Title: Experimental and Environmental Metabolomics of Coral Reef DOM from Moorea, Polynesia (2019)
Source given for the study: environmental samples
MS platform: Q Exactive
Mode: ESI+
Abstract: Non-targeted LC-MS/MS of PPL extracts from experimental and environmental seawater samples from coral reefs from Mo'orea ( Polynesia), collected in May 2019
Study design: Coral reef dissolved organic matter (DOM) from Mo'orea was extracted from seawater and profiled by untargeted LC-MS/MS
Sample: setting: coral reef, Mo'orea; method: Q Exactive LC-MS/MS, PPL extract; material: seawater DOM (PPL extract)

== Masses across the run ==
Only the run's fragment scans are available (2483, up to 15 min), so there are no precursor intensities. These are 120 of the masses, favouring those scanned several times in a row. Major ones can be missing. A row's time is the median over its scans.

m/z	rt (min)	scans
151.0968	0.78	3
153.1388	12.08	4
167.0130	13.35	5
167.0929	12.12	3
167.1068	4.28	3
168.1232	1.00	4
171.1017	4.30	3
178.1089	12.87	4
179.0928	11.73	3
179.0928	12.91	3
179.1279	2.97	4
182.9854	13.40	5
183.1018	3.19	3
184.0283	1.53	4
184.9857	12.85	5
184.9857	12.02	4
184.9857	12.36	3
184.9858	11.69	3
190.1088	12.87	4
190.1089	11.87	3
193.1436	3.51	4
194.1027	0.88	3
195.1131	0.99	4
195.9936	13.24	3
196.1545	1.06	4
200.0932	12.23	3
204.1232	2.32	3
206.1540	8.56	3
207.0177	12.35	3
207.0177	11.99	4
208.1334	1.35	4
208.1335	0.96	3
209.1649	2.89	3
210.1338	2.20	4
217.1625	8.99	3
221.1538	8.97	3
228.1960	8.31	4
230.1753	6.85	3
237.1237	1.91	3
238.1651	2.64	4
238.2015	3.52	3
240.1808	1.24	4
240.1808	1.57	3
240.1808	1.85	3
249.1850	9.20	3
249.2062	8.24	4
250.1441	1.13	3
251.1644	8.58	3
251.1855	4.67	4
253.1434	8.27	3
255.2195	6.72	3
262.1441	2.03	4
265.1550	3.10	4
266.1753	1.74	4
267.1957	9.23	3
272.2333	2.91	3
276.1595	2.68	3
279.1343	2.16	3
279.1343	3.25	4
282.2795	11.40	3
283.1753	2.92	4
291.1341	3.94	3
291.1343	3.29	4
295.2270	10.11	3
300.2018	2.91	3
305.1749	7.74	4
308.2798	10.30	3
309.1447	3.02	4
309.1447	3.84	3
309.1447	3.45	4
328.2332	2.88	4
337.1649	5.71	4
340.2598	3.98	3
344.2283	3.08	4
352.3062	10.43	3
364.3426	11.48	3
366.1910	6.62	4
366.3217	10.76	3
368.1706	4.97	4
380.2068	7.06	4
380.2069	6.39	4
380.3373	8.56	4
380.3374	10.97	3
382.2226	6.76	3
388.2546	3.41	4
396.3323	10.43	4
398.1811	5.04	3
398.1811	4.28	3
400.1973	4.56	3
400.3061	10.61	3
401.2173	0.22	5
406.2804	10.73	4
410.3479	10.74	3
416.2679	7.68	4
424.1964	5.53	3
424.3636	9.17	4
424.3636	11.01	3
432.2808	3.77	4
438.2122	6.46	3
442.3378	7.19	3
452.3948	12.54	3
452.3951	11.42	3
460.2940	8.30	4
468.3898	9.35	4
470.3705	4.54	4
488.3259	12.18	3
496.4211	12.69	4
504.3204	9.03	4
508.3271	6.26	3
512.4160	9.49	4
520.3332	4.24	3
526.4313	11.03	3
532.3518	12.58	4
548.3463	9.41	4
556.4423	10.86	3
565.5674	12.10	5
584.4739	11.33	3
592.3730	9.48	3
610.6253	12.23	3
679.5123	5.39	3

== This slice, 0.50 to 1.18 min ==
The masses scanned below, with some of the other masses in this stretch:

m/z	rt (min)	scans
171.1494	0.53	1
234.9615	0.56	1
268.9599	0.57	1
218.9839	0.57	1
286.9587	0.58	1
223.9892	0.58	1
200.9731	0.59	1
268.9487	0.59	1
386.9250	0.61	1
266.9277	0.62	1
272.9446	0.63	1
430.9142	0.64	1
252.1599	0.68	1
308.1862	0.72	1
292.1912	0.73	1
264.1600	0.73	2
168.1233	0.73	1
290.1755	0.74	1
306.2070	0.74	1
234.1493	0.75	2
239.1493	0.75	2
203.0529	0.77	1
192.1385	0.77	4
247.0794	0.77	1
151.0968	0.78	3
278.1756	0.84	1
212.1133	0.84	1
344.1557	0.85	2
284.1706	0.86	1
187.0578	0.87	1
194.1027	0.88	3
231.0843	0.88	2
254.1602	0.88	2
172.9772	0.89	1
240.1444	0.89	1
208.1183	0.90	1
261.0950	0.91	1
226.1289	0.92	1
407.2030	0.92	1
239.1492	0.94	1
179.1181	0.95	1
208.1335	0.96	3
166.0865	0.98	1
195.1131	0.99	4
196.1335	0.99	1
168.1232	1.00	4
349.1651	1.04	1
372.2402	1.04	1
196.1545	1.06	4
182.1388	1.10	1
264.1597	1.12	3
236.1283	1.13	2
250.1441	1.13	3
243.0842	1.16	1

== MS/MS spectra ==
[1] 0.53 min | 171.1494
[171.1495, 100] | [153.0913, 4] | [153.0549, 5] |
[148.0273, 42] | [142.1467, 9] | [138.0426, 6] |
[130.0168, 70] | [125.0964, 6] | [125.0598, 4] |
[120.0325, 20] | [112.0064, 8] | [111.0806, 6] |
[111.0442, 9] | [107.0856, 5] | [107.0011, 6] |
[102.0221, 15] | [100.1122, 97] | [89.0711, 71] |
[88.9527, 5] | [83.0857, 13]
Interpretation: Tentative composition C9H19N2O+. This spectrum alone may not be enough to confirm it. (p = 0.82).
Peaks:
m/z 83.0857 C6H11+ loss of C3H8N2O
m/z 89.0711 C3H9N2O+ loss of C6H10
m/z 100.1122 C6H14N+ loss of C3H5NO
m/z 107.0856 C8H11+
m/z 111.0806 C7H11O+ loss of C2H8N2
m/z 125.0964 C8H13O+ loss of CH6N2
m/z 171.1495 C9H19N2O+ (precursor)

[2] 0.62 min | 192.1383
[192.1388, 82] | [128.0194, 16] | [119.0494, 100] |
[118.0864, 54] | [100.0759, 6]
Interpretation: Composition C12H18NO+; not identified further. A better scan would help confirm this. (p = 0.98).
Peaks:
m/z 100.0759 C5H10NO+ loss of C7H8
m/z 119.0494 C8H7O+ loss of C4H11N
m/z 192.1388 C12H18NO+ (precursor)

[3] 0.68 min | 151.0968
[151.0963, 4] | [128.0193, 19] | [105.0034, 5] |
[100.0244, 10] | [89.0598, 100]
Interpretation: Likely Triethylene glycol, OCCOCCOCCO (C6H14O4, [M+H]+). (p = 0.80).
Peaks:
m/z 89.0598 C4H9O2+ from *CCOCCO
m/z 151.0963 C6H15O4+ (precursor)
Chance of each structure for C6H14O4 [M+H]+:
Triethylene glycol, OCCOCCOCCO: 0.80
other: 0.20

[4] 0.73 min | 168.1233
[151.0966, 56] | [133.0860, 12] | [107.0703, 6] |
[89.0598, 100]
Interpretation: Appears at about the same time as scan 3, and together they fit one molecule, C6H14O4, as [M+H]+ there and [M+NH4]+ here. Likely Triethylene glycol, OCCOCCOCCO (C6H14O4, [M+NH4]+). (p = 0.81). Class: Organooxygen compounds.
Peaks:
m/z 89.0598 C4H9O2+ from *CCOCCO
m/z 107.0703 C4H11O3+ from *OCCOCCO
m/z 133.0860 C6H13O3+ loss of H2O + NH3
m/z 151.0966 C6H15O4+ loss of NH3
Chance of each structure for C6H14O4 [M+NH4]+:
Triethylene glycol, OCCOCCOCCO: 0.81
other: 0.19

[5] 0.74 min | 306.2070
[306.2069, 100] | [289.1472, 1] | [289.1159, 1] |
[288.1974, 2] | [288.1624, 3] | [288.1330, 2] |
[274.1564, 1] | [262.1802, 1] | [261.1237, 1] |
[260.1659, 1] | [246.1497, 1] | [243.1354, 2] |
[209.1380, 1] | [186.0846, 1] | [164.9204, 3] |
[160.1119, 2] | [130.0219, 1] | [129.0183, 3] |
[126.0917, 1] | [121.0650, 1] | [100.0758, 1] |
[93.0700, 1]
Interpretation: Tentative composition C18H28NO3+.

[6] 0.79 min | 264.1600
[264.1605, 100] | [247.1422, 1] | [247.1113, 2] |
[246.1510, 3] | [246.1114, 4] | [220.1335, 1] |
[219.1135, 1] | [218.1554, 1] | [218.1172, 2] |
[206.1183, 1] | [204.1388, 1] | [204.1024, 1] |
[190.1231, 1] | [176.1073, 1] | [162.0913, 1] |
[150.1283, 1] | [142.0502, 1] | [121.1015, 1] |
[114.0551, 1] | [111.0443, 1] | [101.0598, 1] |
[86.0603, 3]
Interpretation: Tentative composition C15H22NO3+. A better scan would help confirm this. (p = 0.79).
Peaks:
m/z 86.0603 C4H8NO+
m/z 101.0598 C5H9O2+
m/z 111.0443 C6H7O2+
m/z 114.0551 C5H8NO2+
m/z 142.0502 C6H8NO3+
m/z 150.1283 C10H16N+
m/z 162.0913 C10H12NO+
m/z 176.1073 C11H14NO+ loss of C4H8O2
m/z 190.1231 C12H16NO+ loss of C3H6O2
m/z 204.1024 C12H14NO2+ loss of C3H8O
m/z 204.1388 C13H18NO+ loss of C2H4O2
m/z 206.1183 C12H16NO2+ loss of C3H6O
m/z 218.1172 C13H16NO2+ loss of C2H6O
m/z 220.1335 C13H18NO2+ loss of C2H4O
m/z 264.1605 C15H22NO3+ (precursor)

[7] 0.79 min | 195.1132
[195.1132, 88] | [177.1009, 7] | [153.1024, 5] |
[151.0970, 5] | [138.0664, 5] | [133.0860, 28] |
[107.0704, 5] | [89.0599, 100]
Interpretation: Tentative composition C10H15N2O2+. This ion alone may not settle the call. (p = 0.52).
Peaks:
m/z 153.1024 C8H13N2O+ loss of C2H2O
m/z 195.1132 C10H15N2O2+ (precursor)

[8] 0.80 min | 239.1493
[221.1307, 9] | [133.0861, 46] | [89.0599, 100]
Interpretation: Ranked ion formulas (unconfirmed): C10H23O6+ 0.54. If right, neutral C10H22O6, [M+H]+. Under C10H23O6+: fragments: 133.0861 C6H13O3+, 89.0599 C4H9O2+.

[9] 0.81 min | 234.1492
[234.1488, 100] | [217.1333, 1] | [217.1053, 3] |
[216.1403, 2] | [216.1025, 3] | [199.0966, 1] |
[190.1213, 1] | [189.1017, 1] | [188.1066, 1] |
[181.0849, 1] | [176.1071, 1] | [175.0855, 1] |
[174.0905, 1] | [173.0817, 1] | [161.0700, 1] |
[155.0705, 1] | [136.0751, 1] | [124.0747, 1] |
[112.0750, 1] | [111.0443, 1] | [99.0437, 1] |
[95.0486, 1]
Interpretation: Tentative composition C14H20NO2+.

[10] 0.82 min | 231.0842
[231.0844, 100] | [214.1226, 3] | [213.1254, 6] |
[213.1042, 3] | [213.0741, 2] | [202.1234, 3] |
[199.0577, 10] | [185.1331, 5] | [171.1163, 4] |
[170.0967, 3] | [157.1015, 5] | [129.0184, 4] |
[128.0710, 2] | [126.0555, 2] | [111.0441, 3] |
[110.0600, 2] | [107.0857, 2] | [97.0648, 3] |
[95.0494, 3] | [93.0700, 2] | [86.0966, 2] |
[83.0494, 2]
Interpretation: Neutral losses: H2O to 213.0741, CH4O to 199.0577. Small ions: 170.0967 C12H12N+, 157.1015 C12H13+, 128.0710 C6H10NO2+, 126.0555 C6H8NO2+, 110.0600 C6H8NO+, 107.0857 C8H11+, 95.0494 C6H7O+, 93.0700 C7H9+.

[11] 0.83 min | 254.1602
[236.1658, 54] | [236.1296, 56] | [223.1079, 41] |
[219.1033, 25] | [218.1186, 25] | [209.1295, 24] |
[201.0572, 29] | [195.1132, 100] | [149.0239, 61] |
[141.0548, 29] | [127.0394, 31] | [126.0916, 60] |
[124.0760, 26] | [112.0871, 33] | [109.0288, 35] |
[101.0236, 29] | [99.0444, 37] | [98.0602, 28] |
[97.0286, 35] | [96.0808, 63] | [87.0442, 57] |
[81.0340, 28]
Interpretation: Composition C10H24NO6+; not identified further. A better scan would help confirm this. (p = 0.91).
Peaks:
m/z 81.0340 C5H5O+
m/z 87.0442 C4H7O2+
m/z 97.0286 C5H5O2+
m/z 99.0444 C5H7O2+
m/z 101.0236 C4H5O3+
m/z 109.0288 C6H5O2+
m/z 127.0394 C6H7O3+
m/z 141.0548 C7H9O3+

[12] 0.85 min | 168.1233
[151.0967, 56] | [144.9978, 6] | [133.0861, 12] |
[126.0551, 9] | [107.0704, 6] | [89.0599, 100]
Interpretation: Likely Triethylene glycol, OCCOCCOCCO (C6H14O4, [M+NH4]+). (p = 0.81). Class: Organooxygen compounds.
Peaks:
m/z 89.0599 C4H9O2+ from *CCOCCO
m/z 107.0704 C4H11O3+ from *OCCOCCO
m/z 133.0861 C6H13O3+ loss of H2O + NH3
m/z 151.0967 C6H15O4+ loss of NH3
Chance of each structure for C6H14O4 [M+NH4]+:
Triethylene glycol, OCCOCCOCCO: 0.81
other: 0.19

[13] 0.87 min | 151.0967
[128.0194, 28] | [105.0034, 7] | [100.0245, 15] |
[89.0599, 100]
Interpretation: Likely Triethylene glycol, OCCOCCOCCO (C6H14O4, [M+H]+). (p = 0.80). Class: Organooxygen compounds.
Peaks:
m/z 89.0599 C4H9O2+ from *CCOCCO
Chance of each structure for C6H14O4 [M+H]+:
Triethylene glycol, OCCOCCOCCO: 0.80
other: 0.20

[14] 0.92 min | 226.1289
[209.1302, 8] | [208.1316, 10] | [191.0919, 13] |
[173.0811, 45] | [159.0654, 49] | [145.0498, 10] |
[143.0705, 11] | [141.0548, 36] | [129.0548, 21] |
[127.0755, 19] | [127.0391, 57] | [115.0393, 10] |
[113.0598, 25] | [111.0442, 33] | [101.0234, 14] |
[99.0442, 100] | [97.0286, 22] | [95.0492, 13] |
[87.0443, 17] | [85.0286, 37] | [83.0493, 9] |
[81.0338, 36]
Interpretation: C8H20NO6+; most likely C8H16O6 as [M+NH4]+. No structure assigned. (p = 0.99).
Peaks:
m/z 81.0338 C5H5O+
m/z 83.0493 C5H7O+
m/z 85.0286 C4H5O2+
m/z 87.0443 C4H7O2+
m/z 95.0492 C6H7O+
m/z 97.0286 C5H5O2+
m/z 99.0442 C5H7O2+
m/z 101.0234 C4H5O3+
m/z 111.0442 C6H7O2+
m/z 113.0598 C6H9O2+
m/z 115.0393 C5H7O3+
m/z 127.0391 C6H7O3+
m/z 127.0755 C7H11O2+
m/z 129.0548 C6H9O3+
m/z 141.0548 C7H9O3+
m/z 143.0705 C7H11O3+
m/z 145.0498 C6H9O4+
m/z 159.0654 C7H11O4+
m/z 173.0811 C8H13O4+ loss of 2 H2O + NH3
m/z 191.0919 C8H15O5+ loss of H2O + NH3

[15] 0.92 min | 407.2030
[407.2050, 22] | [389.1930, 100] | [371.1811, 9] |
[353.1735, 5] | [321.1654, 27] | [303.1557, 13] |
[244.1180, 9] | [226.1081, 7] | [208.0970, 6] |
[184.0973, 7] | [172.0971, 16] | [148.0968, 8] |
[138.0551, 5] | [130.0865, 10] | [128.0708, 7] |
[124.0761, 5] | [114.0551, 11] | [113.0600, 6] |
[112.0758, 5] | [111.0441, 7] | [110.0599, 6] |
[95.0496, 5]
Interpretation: Level 4: C17H30N2O9 | [M+H]+.
Peaks:
m/z 95.0496 C6H7O+
m/z 110.0599 C6H8NO+
m/z 111.0441 C6H7O2+
m/z 112.0758 C6H10NO+
m/z 113.0600 C6H9O2+
m/z 114.0551 C5H8NO2+
m/z 124.0761 C7H10NO+
m/z 128.0708 C6H10NO2+
m/z 130.0865 C6H12NO2+
m/z 138.0551 C7H8NO2+
m/z 148.0968 C6H14NO3+
m/z 172.0971 C8H14NO3+
m/z 184.0973 C9H14NO3+
m/z 208.0970 C11H14NO3+
m/z 226.1081 C11H16NO4+
m/z 244.1180 C11H18NO5+
m/z 303.1557 C13H23N2O6+
m/z 321.1654 C13H25N2O7+ loss of C4H6O2
m/z 371.1811 C17H27N2O7+ loss of 2 H2O
m/z 389.1930 C17H29N2O8+ loss of H2O
m/z 407.2050 C17H31N2O9+ (precursor)

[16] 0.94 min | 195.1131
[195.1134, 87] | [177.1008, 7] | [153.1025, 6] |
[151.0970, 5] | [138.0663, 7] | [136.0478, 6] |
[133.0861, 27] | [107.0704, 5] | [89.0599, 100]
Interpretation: Tentative composition C10H15N2O2+. This ion alone may not settle the call. (p = 0.85).
Peaks:
m/z 153.1025 C8H13N2O+ loss of C2H2O
m/z 195.1134 C10H15N2O2+ (precursor)

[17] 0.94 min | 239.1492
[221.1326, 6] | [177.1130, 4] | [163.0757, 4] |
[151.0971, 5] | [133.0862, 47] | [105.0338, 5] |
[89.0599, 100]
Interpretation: Likely pentaethylene glycol, OCCOCCOCCOCCOCCO (C10H22O6, [M+H]+). (p = 0.86). Class: Organooxygen compounds.
Peaks:
m/z 89.0599 C4H9O2+ from *CCOCCO
m/z 105.0338 C7H5O+
m/z 133.0862 C6H13O3+ from *CCOCCOCCO
m/z 151.0971 C6H15O4+ from *OCCOCCOCCO
m/z 177.1130 C8H17O4+ from *CCOCCOCCOCCO
Chance of each structure for C10H22O6 [M+H]+:
pentaethylene glycol, OCCOCCOCCOCCOCCO: 0.86
other: 0.14

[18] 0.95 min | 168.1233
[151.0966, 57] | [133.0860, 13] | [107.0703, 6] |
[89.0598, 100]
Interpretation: Likely Triethylene glycol, OCCOCCOCCO (C6H14O4, [M+NH4]+). (p = 0.81). Class: Organooxygen compounds.
Peaks:
m/z 89.0598 C4H9O2+ from *CCOCCO
m/z 107.0703 C4H11O3+ from *OCCOCCO
m/z 133.0860 C6H13O3+ loss of H2O + NH3
m/z 151.0966 C6H15O4+ loss of NH3
Chance of each structure for C6H14O4 [M+NH4]+:
Triethylene glycol, OCCOCCOCCO: 0.81
other: 0.19

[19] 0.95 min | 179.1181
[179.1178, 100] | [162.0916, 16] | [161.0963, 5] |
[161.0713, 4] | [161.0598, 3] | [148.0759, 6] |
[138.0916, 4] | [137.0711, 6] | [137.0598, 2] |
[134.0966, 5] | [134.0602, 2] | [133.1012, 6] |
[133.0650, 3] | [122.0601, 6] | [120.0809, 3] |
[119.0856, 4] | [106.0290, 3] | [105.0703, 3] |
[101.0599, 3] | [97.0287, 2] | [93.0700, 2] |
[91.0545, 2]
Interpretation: Tentative composition C10H15N2O+. (p = 0.82).
Peaks:
m/z 91.0545 C7H7+ loss of C3H8N2O
m/z 93.0700 C7H9+ loss of C3H6N2O
m/z 105.0703 C8H9+ loss of C2H6N2O
m/z 106.0290 C6H4NO+ loss of C4H11N
m/z 119.0856 C9H11+ loss of CH4N2O
m/z 120.0809 C8H10N+ loss of C2H5NO
m/z 122.0601 C7H8NO+ loss of C3H7N
m/z 133.0650 C9H9O+ loss of CH6N2
m/z 134.0602 C8H8NO+ loss of C2H7N
m/z 134.0966 C9H12N+ loss of CH3NO
m/z 137.0711 C7H9N2O+ loss of C3H6
m/z 138.0916 C8H12NO+ loss of C2H3N
m/z 148.0759 C9H10NO+ loss of CH5N
m/z 162.0916 C10H12NO+ loss of NH3
m/z 179.1178 C10H15N2O+ (precursor)

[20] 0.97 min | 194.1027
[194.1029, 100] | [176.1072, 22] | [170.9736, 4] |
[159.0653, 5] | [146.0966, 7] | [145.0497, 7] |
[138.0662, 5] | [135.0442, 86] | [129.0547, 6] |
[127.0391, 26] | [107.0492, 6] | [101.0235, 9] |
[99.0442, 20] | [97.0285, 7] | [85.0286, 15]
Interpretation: Tentative composition C7H16NO5+.

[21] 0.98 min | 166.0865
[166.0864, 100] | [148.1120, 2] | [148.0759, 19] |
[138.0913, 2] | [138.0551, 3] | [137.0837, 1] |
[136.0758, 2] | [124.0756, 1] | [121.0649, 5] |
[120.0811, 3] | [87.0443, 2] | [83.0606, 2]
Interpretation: Composition C9H12NO2+; not identified further. (p = 1.00).
Peaks:
m/z 87.0443 C4H7O2+ loss of C5H5N
m/z 120.0811 C8H10N+ loss of CH2O2
m/z 121.0649 C8H9O+ loss of CH3NO
m/z 124.0756 C7H10NO+ loss of C2H2O
m/z 136.0758 C8H10NO+ loss of CH2O
m/z 138.0551 C7H8NO2+ loss of C2H4
m/z 138.0913 C8H12NO+ loss of CO
m/z 148.0759 C9H10NO+ loss of H2O
m/z 166.0864 C9H12NO2+ (precursor)

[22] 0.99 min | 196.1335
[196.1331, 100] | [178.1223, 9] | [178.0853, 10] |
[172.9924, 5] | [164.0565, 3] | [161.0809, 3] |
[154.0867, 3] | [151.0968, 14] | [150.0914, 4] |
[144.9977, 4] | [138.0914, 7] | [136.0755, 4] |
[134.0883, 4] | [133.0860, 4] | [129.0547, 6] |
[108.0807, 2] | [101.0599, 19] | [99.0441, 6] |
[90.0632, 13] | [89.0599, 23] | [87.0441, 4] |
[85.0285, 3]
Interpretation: Composition C11H18NO2+; not identified further. (p = 0.98).
Peaks:
m/z 85.0285 C4H5O2+
m/z 87.0441 C4H7O2+
m/z 99.0441 C5H7O2+ loss of C6H11N
m/z 101.0599 C5H9O2+ loss of C6H9N
m/z 108.0807 C7H10N+ loss of C4H8O2
m/z 136.0755 C8H10NO+ loss of C3H8O
m/z 138.0914 C8H12NO+ loss of C3H6O
m/z 150.0914 C9H12NO+ loss of C2H6O
m/z 154.0867 C8H12NO2+ loss of C3H6
m/z 178.1223 C11H16NO+ loss of H2O
m/z 196.1331 C11H18NO2+ (precursor)

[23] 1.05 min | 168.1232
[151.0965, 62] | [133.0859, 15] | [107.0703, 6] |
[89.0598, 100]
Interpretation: Likely Triethylene glycol, OCCOCCOCCO (C6H14O4, [M+NH4]+). (p = 0.81).
Peaks:
m/z 89.0598 C4H9O2+ from *CCOCCO
m/z 107.0703 C4H11O3+ from *OCCOCCO
m/z 133.0859 C6H13O3+ loss of H2O + NH3
m/z 151.0965 C6H15O4+ loss of NH3
Chance of each structure for C6H14O4 [M+NH4]+:
Triethylene glycol, OCCOCCOCCO: 0.81
other: 0.19

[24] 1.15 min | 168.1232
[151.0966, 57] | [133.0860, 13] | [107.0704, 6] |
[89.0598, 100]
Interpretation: Likely Triethylene glycol, OCCOCCOCCO (C6H14O4, [M+NH4]+). (p = 0.81). Class: Organooxygen compounds.
Peaks:
m/z 89.0598 C4H9O2+ from *CCOCCO
m/z 107.0704 C4H11O3+ from *OCCOCCO
m/z 133.0860 C6H13O3+ loss of H2O + NH3
m/z 151.0966 C6H15O4+ loss of NH3
Chance of each structure for C6H14O4 [M+NH4]+:
Triethylene glycol, OCCOCCOCCO: 0.81
other: 0.19

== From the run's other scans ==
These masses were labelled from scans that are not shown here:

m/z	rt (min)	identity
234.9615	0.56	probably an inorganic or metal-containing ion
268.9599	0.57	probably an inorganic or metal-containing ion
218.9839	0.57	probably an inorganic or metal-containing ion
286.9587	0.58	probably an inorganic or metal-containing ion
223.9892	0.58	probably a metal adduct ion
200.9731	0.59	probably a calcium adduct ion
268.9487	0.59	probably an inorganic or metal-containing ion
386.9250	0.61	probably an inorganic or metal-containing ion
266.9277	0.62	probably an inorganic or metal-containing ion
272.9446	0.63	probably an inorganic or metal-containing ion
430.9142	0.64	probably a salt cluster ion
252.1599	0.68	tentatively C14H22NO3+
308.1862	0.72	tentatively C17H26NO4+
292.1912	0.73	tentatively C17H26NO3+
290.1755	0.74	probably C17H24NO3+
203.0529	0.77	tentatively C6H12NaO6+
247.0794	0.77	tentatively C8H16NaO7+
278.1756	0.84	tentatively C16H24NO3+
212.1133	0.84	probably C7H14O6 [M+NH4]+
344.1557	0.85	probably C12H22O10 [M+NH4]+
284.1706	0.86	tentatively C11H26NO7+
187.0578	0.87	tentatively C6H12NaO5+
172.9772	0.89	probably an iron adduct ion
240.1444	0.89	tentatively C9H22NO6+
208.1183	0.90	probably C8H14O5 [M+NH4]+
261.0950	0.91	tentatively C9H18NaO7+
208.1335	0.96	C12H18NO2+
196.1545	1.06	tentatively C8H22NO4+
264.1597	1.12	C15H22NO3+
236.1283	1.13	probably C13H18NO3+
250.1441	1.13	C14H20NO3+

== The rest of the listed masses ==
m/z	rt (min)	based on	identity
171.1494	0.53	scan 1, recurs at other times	tentatively C9H19N2O+ (perhaps background, or a peak's tail)
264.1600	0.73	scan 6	tentatively C15H22NO3+
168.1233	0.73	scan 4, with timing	probably [M+NH4]+ of the molecule that gives 151.0968 (likely Triethylene glycol), usually a lab contaminant
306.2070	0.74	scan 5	tentatively C18H28NO3+
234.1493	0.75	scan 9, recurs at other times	tentatively C14H20NO2+ (perhaps background, or a peak's tail)
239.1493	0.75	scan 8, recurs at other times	unknown (perhaps background, or a peak's tail)
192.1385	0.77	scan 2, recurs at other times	probably C12H18NO+ (perhaps background, or a peak's tail)
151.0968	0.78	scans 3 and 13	likely Triethylene glycol, C6H14O4 [M+H]+, usually a lab contaminant
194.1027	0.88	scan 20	tentatively C7H16NO5+
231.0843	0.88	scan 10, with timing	probably [M+Na]+ of the molecule that gives 226.1289 (C8H16O6)
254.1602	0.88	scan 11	probably C10H24NO6+
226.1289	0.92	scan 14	probably C8H16O6 [M+NH4]+
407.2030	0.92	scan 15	probably C17H30N2O9 [M+H]+
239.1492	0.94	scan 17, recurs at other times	likely pentaethylene glycol, C10H22O6 [M+H]+, usually a lab contaminant (perhaps background, or a peak's tail)
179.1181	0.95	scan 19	tentatively C10H15N2O+
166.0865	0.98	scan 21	C9H12NO2+
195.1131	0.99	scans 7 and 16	tentatively C10H15N2O2+
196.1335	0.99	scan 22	C11H18NO2+
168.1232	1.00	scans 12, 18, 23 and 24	likely Triethylene glycol, C6H14O4 [M+NH4]+, usually a lab contaminant
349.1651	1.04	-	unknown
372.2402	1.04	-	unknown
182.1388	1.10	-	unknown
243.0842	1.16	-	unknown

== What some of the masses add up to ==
- At 0.78 min, 2 masses probably come from one molecule, likely Triethylene glycol (C6H14O4), usually a lab contaminant: 151.0968 [M+H]+ and 168.1233 [M+NH4]+.
- At 0.92 min, 2 masses probably come from one molecule, C8H16O6: 226.1289 [M+NH4]+ and 231.0843 [M+Na]+.